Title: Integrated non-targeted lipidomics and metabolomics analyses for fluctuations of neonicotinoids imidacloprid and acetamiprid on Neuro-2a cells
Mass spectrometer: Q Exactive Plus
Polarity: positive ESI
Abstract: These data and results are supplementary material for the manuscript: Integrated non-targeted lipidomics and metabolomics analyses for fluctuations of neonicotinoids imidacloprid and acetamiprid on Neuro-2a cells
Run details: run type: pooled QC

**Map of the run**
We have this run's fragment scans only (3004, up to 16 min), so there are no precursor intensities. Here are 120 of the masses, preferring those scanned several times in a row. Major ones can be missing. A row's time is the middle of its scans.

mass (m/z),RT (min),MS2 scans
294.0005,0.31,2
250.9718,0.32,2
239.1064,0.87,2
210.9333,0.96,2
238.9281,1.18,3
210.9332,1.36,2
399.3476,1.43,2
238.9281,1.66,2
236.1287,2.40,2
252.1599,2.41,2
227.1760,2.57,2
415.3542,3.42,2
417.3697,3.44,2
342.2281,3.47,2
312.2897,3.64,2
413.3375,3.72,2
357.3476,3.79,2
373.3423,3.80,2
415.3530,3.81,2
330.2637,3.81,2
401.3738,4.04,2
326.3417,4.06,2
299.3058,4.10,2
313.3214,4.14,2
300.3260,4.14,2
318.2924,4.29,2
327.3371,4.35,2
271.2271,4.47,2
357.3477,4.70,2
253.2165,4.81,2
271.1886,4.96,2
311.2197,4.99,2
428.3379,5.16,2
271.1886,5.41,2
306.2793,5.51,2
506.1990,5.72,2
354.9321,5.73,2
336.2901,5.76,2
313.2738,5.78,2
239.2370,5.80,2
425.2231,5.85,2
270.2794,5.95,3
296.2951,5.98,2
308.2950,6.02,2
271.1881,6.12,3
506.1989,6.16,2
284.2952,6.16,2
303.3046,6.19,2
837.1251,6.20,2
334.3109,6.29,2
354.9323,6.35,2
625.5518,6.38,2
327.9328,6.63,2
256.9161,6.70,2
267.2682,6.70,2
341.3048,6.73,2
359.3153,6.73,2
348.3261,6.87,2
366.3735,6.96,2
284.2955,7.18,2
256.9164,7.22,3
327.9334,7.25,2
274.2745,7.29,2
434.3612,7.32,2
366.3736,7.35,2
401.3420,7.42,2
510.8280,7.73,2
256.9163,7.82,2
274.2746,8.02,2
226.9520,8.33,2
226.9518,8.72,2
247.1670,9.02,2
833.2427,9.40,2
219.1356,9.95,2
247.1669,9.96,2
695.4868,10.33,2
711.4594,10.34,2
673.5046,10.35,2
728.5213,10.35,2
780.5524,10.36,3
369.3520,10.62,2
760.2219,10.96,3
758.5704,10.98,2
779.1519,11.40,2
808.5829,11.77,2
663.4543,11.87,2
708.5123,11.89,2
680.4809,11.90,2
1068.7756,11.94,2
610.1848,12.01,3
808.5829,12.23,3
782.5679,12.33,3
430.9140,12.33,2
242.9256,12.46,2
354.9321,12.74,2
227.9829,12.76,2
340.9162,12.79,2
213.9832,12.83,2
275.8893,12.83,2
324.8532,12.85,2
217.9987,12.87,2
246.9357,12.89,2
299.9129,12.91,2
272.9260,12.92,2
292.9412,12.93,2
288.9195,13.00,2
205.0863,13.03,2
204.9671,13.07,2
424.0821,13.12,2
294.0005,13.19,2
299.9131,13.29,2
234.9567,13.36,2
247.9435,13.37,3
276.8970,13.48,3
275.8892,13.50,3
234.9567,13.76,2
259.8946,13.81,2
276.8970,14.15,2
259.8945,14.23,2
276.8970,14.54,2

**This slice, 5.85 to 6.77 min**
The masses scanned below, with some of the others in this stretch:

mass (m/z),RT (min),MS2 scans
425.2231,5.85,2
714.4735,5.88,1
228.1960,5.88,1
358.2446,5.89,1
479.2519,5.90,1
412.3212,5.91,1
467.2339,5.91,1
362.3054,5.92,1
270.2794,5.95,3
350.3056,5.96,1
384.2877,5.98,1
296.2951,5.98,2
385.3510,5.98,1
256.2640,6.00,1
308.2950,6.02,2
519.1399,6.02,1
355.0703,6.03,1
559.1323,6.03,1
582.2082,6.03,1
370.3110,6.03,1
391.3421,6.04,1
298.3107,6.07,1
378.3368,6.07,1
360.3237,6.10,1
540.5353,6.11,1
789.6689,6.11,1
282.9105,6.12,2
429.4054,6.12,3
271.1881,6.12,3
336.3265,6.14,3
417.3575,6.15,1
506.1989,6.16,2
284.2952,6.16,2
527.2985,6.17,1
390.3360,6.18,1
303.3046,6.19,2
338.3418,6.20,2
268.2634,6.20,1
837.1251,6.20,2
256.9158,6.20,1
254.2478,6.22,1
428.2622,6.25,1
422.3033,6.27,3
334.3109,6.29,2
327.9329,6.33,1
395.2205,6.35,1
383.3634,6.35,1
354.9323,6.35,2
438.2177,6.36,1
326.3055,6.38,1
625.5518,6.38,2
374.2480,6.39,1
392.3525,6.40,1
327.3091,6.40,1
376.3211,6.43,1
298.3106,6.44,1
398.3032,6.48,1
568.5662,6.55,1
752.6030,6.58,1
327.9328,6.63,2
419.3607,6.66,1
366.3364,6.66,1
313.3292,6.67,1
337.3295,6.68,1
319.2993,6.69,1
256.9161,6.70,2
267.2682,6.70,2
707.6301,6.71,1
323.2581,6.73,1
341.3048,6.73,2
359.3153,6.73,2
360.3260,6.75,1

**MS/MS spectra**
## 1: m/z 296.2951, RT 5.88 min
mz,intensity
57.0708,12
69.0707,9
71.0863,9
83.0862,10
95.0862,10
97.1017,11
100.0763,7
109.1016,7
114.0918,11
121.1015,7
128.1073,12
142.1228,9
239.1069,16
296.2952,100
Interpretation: Composition C19H38NO+; not identified further. (p = 0.99).
Peaks: 57.0708 = C4H9+; 69.0707 = C5H9+; 71.0863 = C5H11+; 83.0862 = C6H11+; 95.0862 = C7H11+; 97.1017 = C7H13+; 100.0763 = C5H10NO+; 109.1016 = C8H13+; 114.0918 = C6H12NO+; 121.1015 = C9H13+; 128.1073 = C7H14NO+; 142.1228 = C8H16NO+; 296.2952 = C19H38NO+ (precursor)

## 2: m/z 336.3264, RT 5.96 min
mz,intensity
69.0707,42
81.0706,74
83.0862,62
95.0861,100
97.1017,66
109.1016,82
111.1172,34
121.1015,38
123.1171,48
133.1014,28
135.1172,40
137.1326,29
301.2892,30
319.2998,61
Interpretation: C22H42NO+; most likely C22H41NO as [M+H]+. No structure assigned. (p = 0.93).
Peaks: 69.0707 = C5H9+; 81.0706 = C6H9+; 83.0862 = C6H11+; 95.0861 = C7H11+; 97.1017 = C7H13+; 109.1016 = C8H13+; 111.1172 = C8H15+; 121.1015 = C9H13+; 123.1171 = C9H15+; 133.1014 = C10H13+; 135.1172 = C10H15+; 137.1326 = C10H17+; 301.2892 = C22H37+; 319.2998 = C22H39O+

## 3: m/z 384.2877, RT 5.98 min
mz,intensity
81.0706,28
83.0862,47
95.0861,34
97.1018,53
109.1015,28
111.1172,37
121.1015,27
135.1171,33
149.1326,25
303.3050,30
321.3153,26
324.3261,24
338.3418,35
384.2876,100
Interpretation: A weak lead: FA 19:3;O amide of pyrrolidine, C23H39NO2, [M+Na]+. This ion alone may not settle the call. (p = 0.51).
Peaks: 81.0706 = C6H9+; 83.0862 = C6H11+; 95.0861 = C7H11+; 97.1018 = C7H13+; 109.1015 = C8H13+; 111.1172 = C8H15+; 121.1015 = C9H13+; 135.1171 = C10H15+; 149.1326 = C11H17+; 303.3050 = C22H39+; 384.2876 = C23H39NNaO2+ (precursor)

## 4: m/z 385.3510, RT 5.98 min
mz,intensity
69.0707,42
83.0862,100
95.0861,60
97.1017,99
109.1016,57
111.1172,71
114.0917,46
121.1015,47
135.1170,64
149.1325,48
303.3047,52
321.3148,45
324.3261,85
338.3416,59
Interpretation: Composition C23H46NO3+; not identified further. What was isolated is the M+1 isotope of that ion. (p = 0.95)

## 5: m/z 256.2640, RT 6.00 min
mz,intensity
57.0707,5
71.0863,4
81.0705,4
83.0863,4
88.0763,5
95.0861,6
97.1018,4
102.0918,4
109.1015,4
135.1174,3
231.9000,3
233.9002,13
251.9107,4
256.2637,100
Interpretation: C16H34NO+; most likely C16H33NO as [M+H]+. No structure assigned. (p = 0.72).
Possible structures for C16H33NO [M+H]+ (probability): 0.18 Palmitamide, CCCCCCCCCCCCCCCC(N)=O; 0.82 something else
Peaks: 57.0707 = C4H9+; 71.0863 = C5H11+; 81.0705 = C6H9+; 83.0863 = C6H11+; 88.0763 = C4H10NO+; 95.0861 = C7H11+; 97.1018 = C7H13+; 102.0918 = C5H12NO+; 109.1015 = C8H13+; 135.1174 = C10H15+; 256.2637 = C16H34NO+ (precursor)

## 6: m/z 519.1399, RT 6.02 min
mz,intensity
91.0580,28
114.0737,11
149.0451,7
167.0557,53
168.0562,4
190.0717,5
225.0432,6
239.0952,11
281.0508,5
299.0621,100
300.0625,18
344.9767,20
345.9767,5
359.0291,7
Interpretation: Likely siloxane background ion. (p = 0.95)

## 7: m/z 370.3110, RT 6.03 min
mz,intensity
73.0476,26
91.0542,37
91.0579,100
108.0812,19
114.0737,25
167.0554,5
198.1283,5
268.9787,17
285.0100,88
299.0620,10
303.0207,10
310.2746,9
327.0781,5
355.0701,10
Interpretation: Composition C25H40NO+; not identified further. Much of the strong signal is not assigned to this ion.

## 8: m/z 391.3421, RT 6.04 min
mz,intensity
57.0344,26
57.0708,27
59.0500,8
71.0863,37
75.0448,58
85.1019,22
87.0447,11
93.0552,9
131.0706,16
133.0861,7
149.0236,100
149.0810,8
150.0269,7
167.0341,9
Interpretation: Composition C22H47O5+; not identified further. (p = 0.98). Class: Glycerolipids.
Peaks: 57.0344 = C3H5O+; 57.0708 = C4H9+; 59.0500 = C3H7O+; 71.0863 = C5H11+; 75.0448 = C3H7O2+; 85.1019 = C6H13+; 87.0447 = C4H7O2+; 93.0552 = C3H9O3+; 131.0706 = C6H11O3+; 149.0810 = C6H13O4+

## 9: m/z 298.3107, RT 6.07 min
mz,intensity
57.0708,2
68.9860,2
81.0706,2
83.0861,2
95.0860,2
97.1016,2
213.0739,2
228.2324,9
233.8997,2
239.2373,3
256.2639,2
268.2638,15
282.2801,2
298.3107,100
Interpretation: C19H40NO+; most likely C19H39NO as [M+H]+. No structure assigned. (p = 0.82).
Peaks: 57.0708 = C4H9+; 81.0706 = C6H9+; 83.0861 = C6H11+; 95.0860 = C7H11+; 97.1016 = C7H13+; 228.2324 = C14H30NO+; 239.2373 = C16H31O+; 256.2639 = C16H34NO+; 268.2638 = C17H34NO+; 282.2801 = C18H36NO+; 298.3107 = C19H40NO+ (precursor)

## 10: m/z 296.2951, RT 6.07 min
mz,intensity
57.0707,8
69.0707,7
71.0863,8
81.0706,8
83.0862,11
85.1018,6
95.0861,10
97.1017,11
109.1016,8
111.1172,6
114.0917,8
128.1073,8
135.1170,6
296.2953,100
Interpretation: Composition C19H38NO+; not identified further. (p = 1.00). Class: Fatty Acyls.
Peaks: 57.0707 = C4H9+; 69.0707 = C5H9+; 71.0863 = C5H11+; 81.0706 = C6H9+; 83.0862 = C6H11+; 85.1018 = C6H13+; 95.0861 = C7H11+; 97.1017 = C7H13+; 109.1016 = C8H13+; 111.1172 = C8H15+; 114.0917 = C6H12NO+; 128.1073 = C7H14NO+; 135.1170 = C10H15+; 296.2953 = C19H38NO+ (precursor)

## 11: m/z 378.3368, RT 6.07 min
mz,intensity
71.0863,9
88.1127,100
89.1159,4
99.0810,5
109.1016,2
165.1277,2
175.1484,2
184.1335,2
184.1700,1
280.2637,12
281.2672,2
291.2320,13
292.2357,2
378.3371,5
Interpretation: C24H44NO2+; most likely C24H43NO2 as [M+H]+. No structure assigned. (p = 0.82). Class: Fatty Acyls.
Peaks: 71.0863 = C5H11+; 88.1127 = C5H14N+; 99.0810 = C6H11O+; 280.2637 = C18H34NO+; 291.2320 = C19H31O2+; 378.3371 = C24H44NO2+ (precursor)

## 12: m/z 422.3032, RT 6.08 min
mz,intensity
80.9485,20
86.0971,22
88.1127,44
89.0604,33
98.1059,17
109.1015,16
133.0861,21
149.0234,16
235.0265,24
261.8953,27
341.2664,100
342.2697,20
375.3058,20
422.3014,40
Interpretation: Ion formula probably C23H45KNO3+. This ion alone may not settle the call.

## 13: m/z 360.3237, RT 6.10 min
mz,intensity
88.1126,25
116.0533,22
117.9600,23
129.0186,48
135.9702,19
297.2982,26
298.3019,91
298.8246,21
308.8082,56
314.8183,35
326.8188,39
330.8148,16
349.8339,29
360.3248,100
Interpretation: Composition C22H43NNaO+; not identified further. This ion alone may not settle the call. Much of the strong signal is not assigned to this ion.

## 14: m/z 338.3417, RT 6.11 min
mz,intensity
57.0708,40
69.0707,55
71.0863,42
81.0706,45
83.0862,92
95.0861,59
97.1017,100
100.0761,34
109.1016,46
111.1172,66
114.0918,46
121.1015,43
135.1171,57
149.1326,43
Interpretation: Composition C22H44NO+; not identified further. (p = 0.98). Class: Fatty Acyls.
Peaks: 57.0708 = C4H9+; 69.0707 = C5H9+; 71.0863 = C5H11+; 81.0706 = C6H9+; 83.0862 = C6H11+; 95.0861 = C7H11+; 97.1017 = C7H13+; 100.0761 = C5H10NO+; 109.1016 = C8H13+; 111.1172 = C8H15+; 114.0918 = C6H12NO+; 121.1015 = C9H13+; 135.1171 = C10H15+; 149.1326 = C11H17+

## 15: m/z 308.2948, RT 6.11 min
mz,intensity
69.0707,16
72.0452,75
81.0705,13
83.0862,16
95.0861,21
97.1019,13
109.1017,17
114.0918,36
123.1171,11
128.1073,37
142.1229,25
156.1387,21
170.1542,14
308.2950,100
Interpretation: A weak lead: FA 18:2 amide of dimethylamine, C20H37NO, [M+H]+. (p = 0.61).
Peaks: 69.0707 = C5H9+; 72.0452 = C3H6NO+; 81.0705 = C6H9+; 83.0862 = C6H11+; 95.0861 = C7H11+; 97.1019 = C7H13+; 109.1017 = C8H13+; 114.0918 = C6H12NO+; 123.1171 = C9H15+; 128.1073 = C7H14NO+; 142.1229 = C8H16NO+; 156.1387 = C9H18NO+; 170.1542 = C10H20NO+; 308.2950 = C20H38NO+ (precursor)

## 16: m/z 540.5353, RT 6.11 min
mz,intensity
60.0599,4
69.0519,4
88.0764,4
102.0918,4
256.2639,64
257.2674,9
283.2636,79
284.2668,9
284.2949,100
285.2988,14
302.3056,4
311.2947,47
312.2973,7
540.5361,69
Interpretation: Composition C34H70NO3+; not identified further. (p = 0.99).
Peaks: 88.0764 = C4H10NO+; 256.2639 = C16H34NO+; 283.2636 = C18H35O2+; 284.2949 = C18H38NO+; 311.2947 = C20H39O2+; 540.5361 = C34H70NO3+ (precursor)

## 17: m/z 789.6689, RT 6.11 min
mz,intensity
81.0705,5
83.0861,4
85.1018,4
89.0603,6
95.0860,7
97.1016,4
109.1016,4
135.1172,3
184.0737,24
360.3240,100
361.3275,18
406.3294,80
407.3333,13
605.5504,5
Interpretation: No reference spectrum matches. Formula: undetermined. Fragments with one fitting formula: 95.0860 C7H11+, 89.0603 C4H9O2+.

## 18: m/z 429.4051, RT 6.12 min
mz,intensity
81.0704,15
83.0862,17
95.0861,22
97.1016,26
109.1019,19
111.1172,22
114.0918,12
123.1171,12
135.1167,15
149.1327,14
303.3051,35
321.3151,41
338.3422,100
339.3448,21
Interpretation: Ion formula probably C25H53N2O3+. A better scan would help confirm this. (p = 0.74).
Peaks: 81.0704 = C6H9+; 83.0862 = C6H11+; 95.0861 = C7H11+; 97.1016 = C7H13+; 109.1019 = C8H13+; 111.1172 = C8H15+; 114.0918 = C6H12NO+; 123.1171 = C9H15+; 135.1167 = C10H15+; 149.1327 = C11H17+; 303.3051 = C22H39+; 321.3151 = C22H41O+; 338.3422 = C22H44NO+

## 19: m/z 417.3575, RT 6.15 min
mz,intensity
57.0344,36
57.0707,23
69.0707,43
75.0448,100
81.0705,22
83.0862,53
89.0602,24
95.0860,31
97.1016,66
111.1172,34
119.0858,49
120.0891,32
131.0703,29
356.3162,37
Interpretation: C24H49O5+; most likely C24H48O5 as [M+H]+. No structure assigned. (p = 0.84). Class: Glycerolipids.
Possible structures for C24H48O5 [M+H]+ (probability): 0.44 CCCCCCCCC=CCCCCCCCCOCC(O)COCC(O)CO; 0.12 CCCCCCCCC=CCCCCCCCCOC(CO)COCC(O)CO; 0.44 something else
Peaks: 57.0344 = C3H5O+; 57.0707 = C4H9+; 69.0707 = C5H9+; 75.0448 = C3H7O2+; 81.0705 = C6H9+; 83.0862 = C6H11+; 95.0860 = C7H11+; 97.1016 = C7H13+; 111.1172 = C8H15+; 119.0858 = C9H11+; 131.0703 = C6H11O3+

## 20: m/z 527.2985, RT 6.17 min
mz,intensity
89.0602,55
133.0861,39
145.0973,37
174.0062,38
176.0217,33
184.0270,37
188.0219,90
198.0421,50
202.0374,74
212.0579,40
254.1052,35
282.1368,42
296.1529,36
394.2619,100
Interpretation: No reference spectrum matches. Formula: undetermined. Fragments with one fitting formula: 145.0973 C6H13N2O2+, 89.0602 C4H9O2+.

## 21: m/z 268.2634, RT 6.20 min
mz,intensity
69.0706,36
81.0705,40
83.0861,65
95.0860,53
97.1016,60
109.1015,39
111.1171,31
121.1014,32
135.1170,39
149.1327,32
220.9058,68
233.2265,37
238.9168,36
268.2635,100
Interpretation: Composition C17H34NO+; not identified further. (p = 1.00). Class: Fatty Acyls.
Peaks: 69.0706 = C5H9+; 81.0705 = C6H9+; 83.0861 = C6H11+; 95.0860 = C7H11+; 97.1016 = C7H13+; 109.1015 = C8H13+; 111.1171 = C8H15+; 121.1014 = C9H13+; 135.1170 = C10H15+; 233.2265 = C17H29+; 268.2635 = C17H34NO+ (precursor)

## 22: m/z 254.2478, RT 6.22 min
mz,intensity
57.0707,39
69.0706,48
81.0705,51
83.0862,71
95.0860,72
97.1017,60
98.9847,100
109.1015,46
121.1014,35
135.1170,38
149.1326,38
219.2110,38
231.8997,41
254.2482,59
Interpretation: Composition C16H32NO+; not identified further. (p = 1.00). Class: Fatty Acyls.
Peaks: 57.0707 = C4H9+; 69.0706 = C5H9+; 81.0705 = C6H9+; 83.0862 = C6H11+; 95.0860 = C7H11+; 97.1017 = C7H13+; 109.1015 = C8H13+; 121.1014 = C9H13+; 135.1170 = C10H15+; 219.2110 = C16H27+; 254.2482 = C16H32NO+ (precursor)

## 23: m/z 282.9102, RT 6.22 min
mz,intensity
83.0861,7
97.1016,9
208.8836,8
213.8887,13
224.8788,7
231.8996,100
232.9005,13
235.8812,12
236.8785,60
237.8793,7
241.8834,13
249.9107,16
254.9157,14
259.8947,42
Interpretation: Likely inorganic or metal-containing ion. (p = 0.80)

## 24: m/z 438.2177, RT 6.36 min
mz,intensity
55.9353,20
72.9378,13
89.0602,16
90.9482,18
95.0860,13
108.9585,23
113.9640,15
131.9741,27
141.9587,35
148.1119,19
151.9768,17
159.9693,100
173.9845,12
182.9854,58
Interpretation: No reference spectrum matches. Formula: undetermined. Fragments with one fitting formula: 148.1119 C10H14N+, 95.0860 C7H11+, 89.0602 C4H9O2+.

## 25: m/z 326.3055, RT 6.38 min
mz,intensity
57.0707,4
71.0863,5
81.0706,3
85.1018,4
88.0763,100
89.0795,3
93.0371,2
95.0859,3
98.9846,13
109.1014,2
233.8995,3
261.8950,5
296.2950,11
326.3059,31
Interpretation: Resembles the [M+H]+ spectrum of a known compound (CCCCCCCCCCCCCCCC(=O)NCC(C)O, m/z 314.3054); the precursor differs by +C. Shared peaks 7, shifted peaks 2. That gives C20H39NO2 ([M+H]+). Treat the relationship as a lead only.
Peaks: 81.0706 = C6H9+; 85.1018 = C6H13+; 88.0763 = C4H10NO+; 95.0859 = C7H11+; 109.1014 = C8H13+; 296.2950 = C19H38NO+; 326.3059 = C20H40NO2+ (precursor)

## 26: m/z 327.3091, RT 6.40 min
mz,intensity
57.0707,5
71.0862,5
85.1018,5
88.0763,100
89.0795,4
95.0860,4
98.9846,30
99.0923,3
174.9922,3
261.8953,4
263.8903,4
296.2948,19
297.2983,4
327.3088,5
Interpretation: Composition C20H40NO2+; not identified further. What was isolated is the M+1 isotope of that ion. (p = 0.93)

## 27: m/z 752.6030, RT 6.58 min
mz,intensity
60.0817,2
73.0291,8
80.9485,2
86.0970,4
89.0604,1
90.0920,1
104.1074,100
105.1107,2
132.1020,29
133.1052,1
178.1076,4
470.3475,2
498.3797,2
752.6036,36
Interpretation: Ion formula probably C44H82NO8+.
Peaks: 73.0291 = C3H5O2+; 86.0970 = C5H12N+; 104.1074 = C5H14NO+; 132.1020 = C6H14NO2+; 178.1076 = C7H16NO4+; 752.6036 = C44H82NO8+ (precursor)

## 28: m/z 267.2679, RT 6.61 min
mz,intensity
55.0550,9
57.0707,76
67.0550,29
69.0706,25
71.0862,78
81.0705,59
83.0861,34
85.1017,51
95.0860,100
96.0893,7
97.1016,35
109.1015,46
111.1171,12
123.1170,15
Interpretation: Composition C18H35O+; not identified further. (p = 1.00).
Possible structures for C18H34O [M+H]+ (probability): 0.05 octadec-1-yn-3-ol, C#CC(O)CCCCCCCCCCCCCCC; 0.05 octadec-1-en-5-one, C=CCCC(=O)CCCCCCCCCCCCC; 0.04 octadec-17-en-6-one, C=CCCCCCCCCCCC(=O)CCCCC; 0.86 something else
Peaks: 55.0550 = C4H7+; 57.0707 = C4H9+; 67.0550 = C5H7+; 69.0706 = C5H9+; 71.0862 = C5H11+; 81.0705 = C6H9+; 83.0861 = C6H11+; 85.1017 = C6H13+; 95.0860 = C7H11+; 97.1016 = C7H13+; 109.1015 = C8H13+; 111.1171 = C8H15+; 123.1170 = C9H15+

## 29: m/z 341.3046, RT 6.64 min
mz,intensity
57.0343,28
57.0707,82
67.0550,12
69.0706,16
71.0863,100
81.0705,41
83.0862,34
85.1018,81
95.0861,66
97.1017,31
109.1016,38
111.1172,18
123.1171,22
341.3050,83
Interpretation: Composition C21H41O3+; not identified further. (p = 1.00). Class: Glycerolipids.
Peaks: 57.0343 = C3H5O+; 57.0707 = C4H9+; 67.0550 = C5H7+; 69.0706 = C5H9+; 71.0863 = C5H11+; 81.0705 = C6H9+; 83.0862 = C6H11+; 85.1018 = C6H13+; 95.0861 = C7H11+; 97.1017 = C7H13+; 109.1016 = C8H13+; 111.1172 = C8H15+; 123.1171 = C9H15+; 341.3050 = C21H41O3+ (precursor)

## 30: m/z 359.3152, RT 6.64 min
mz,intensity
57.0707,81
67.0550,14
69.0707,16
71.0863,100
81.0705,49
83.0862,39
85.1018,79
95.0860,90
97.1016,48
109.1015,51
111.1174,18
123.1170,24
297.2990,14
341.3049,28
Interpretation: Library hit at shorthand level: MG 18:0 | C21H42O4 | [M+H]+. The spectrum gives chain length, not branching or attachment site. Class: monoacylglycerol.
Peaks: 57.0707 = C4H9+; 67.0550 = C5H7+; 69.0707 = C5H9+; 71.0863 = C5H11+; 81.0705 = C6H9+; 83.0862 = C6H11+; 85.1018 = C6H13+; 95.0860 = C7H11+; 97.1016 = C7H13+; 109.1015 = C8H13+; 111.1174 = C8H15+; 123.1170 = C9H15+; 341.3049 = C21H41O3+

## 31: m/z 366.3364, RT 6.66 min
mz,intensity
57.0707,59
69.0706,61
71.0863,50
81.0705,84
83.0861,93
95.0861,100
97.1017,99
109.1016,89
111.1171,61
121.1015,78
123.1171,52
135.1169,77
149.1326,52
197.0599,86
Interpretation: Composition C23H44NO2+; not identified further. (p = 0.94).
Peaks: 57.0707 = C4H9+; 69.0706 = C5H9+; 71.0863 = C5H11+; 81.0705 = C6H9+; 83.0861 = C6H11+; 95.0861 = C7H11+; 97.1017 = C7H13+; 109.1016 = C8H13+; 111.1171 = C8H15+; 121.1015 = C9H13+; 123.1171 = C9H15+; 135.1169 = C10H15+; 149.1326 = C11H17+

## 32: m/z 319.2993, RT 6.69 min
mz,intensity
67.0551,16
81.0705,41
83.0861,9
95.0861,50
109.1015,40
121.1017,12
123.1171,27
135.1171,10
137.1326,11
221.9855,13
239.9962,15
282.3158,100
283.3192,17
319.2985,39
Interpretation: Composition C22H39O+; not identified further. (p = 1.00). Class: Fatty Acyls.
Peaks: 67.0551 = C5H7+; 81.0705 = C6H9+; 83.0861 = C6H11+; 95.0861 = C7H11+; 109.1015 = C8H13+; 121.1017 = C9H13+; 123.1171 = C9H15+; 135.1171 = C10H15+; 137.1326 = C10H17+; 319.2985 = C22H39O+ (precursor)

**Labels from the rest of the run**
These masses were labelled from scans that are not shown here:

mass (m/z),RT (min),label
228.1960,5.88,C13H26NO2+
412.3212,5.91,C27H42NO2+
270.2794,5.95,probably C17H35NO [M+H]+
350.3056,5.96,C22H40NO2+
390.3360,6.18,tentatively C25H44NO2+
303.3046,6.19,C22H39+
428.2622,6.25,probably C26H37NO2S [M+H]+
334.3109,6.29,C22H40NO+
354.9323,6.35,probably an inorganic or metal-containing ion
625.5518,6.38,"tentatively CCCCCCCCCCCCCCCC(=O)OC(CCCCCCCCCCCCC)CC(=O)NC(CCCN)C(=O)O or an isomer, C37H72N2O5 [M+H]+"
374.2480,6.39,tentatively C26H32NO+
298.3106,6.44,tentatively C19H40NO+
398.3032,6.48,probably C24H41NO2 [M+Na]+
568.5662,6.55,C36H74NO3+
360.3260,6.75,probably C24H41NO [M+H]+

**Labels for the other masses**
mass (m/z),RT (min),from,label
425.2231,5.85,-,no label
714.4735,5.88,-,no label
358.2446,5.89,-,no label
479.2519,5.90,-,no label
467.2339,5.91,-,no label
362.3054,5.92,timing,probably [M+H]+ of the molecule that gives 384.2877 (tentatively FA 19:3;O amide of pyrrolidine)
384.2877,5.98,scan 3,"tentatively FA 19:3;O amide of pyrrolidine, C23H39NO2 [M+Na]+"
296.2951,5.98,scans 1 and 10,C19H38NO+
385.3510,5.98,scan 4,perhaps an isotope peak of C23H46NO3+
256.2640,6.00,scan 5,probably C16H33NO [M+H]+
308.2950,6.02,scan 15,"tentatively FA 18:2 amide of dimethylamine, C20H37NO [M+H]+"
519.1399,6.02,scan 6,probably a siloxane background ion
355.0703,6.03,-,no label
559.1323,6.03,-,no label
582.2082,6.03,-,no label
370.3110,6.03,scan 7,probably C25H40NO+ (the spectrum may be mixed)
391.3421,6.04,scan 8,C22H47O5+
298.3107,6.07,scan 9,probably C19H39NO [M+H]+
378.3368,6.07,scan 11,probably C24H43NO2 [M+H]+
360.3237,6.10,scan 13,probably C22H43NNaO+ (the spectrum may be mixed)
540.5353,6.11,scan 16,C34H70NO3+
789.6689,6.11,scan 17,no label
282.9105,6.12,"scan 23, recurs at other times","probably an inorganic or metal-containing ion (perhaps background, or a peak's tail)"
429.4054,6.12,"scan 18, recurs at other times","tentatively C25H53N2O3+ (perhaps background, or a peak's tail)"
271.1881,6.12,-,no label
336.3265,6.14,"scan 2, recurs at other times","probably C22H41NO [M+H]+ (perhaps background, or a peak's tail)"
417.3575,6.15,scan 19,probably C24H48O5 [M+H]+
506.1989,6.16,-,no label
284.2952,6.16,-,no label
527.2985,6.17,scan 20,no label
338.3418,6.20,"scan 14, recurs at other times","C22H44NO+ (perhaps background, or a peak's tail)"
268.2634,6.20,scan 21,C17H34NO+
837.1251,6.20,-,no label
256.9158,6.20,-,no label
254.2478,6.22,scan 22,C16H32NO+
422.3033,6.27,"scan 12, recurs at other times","tentatively C23H45KNO3+ (perhaps background, or a peak's tail)"
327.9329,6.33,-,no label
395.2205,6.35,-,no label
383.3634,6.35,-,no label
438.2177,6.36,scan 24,no label
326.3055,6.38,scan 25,probably C20H39NO2 [M+H]+
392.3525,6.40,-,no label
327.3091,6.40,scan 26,perhaps an isotope peak of C20H40NO2+
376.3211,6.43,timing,probably [M+H]+ of the molecule that gives 398.3032 (C24H41NO2)
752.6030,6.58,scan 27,tentatively C44H82NO8+
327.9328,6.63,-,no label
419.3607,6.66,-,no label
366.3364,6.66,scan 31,C23H44NO2+
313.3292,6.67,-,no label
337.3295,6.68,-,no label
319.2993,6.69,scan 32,C22H39O+
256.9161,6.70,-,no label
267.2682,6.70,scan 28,C18H35O+
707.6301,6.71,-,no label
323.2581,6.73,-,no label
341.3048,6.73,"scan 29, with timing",probably [M+H-H2O]+ of the molecule that gives 359.3153 (putatively MG 18:0)
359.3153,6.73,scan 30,"putatively MG 18:0, C21H42O4 [M+H]+"

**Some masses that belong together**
- At 5.98 min, 2 masses probably come from one molecule, tentatively FA 19:3;O amide of pyrrolidine (C23H39NO2): 384.2877 [M+Na]+ and 362.3054 [M+H]+.
- At 6.48 min, 2 masses probably come from one molecule, C24H41NO2: 398.3032 [M+Na]+ and 376.3211 [M+H]+.
- At 6.73 min, 2 masses probably come from one molecule, putatively MG 18:0 (C21H42O4): 359.3153 [M+H]+ and 341.3048 [M+H-H2O]+.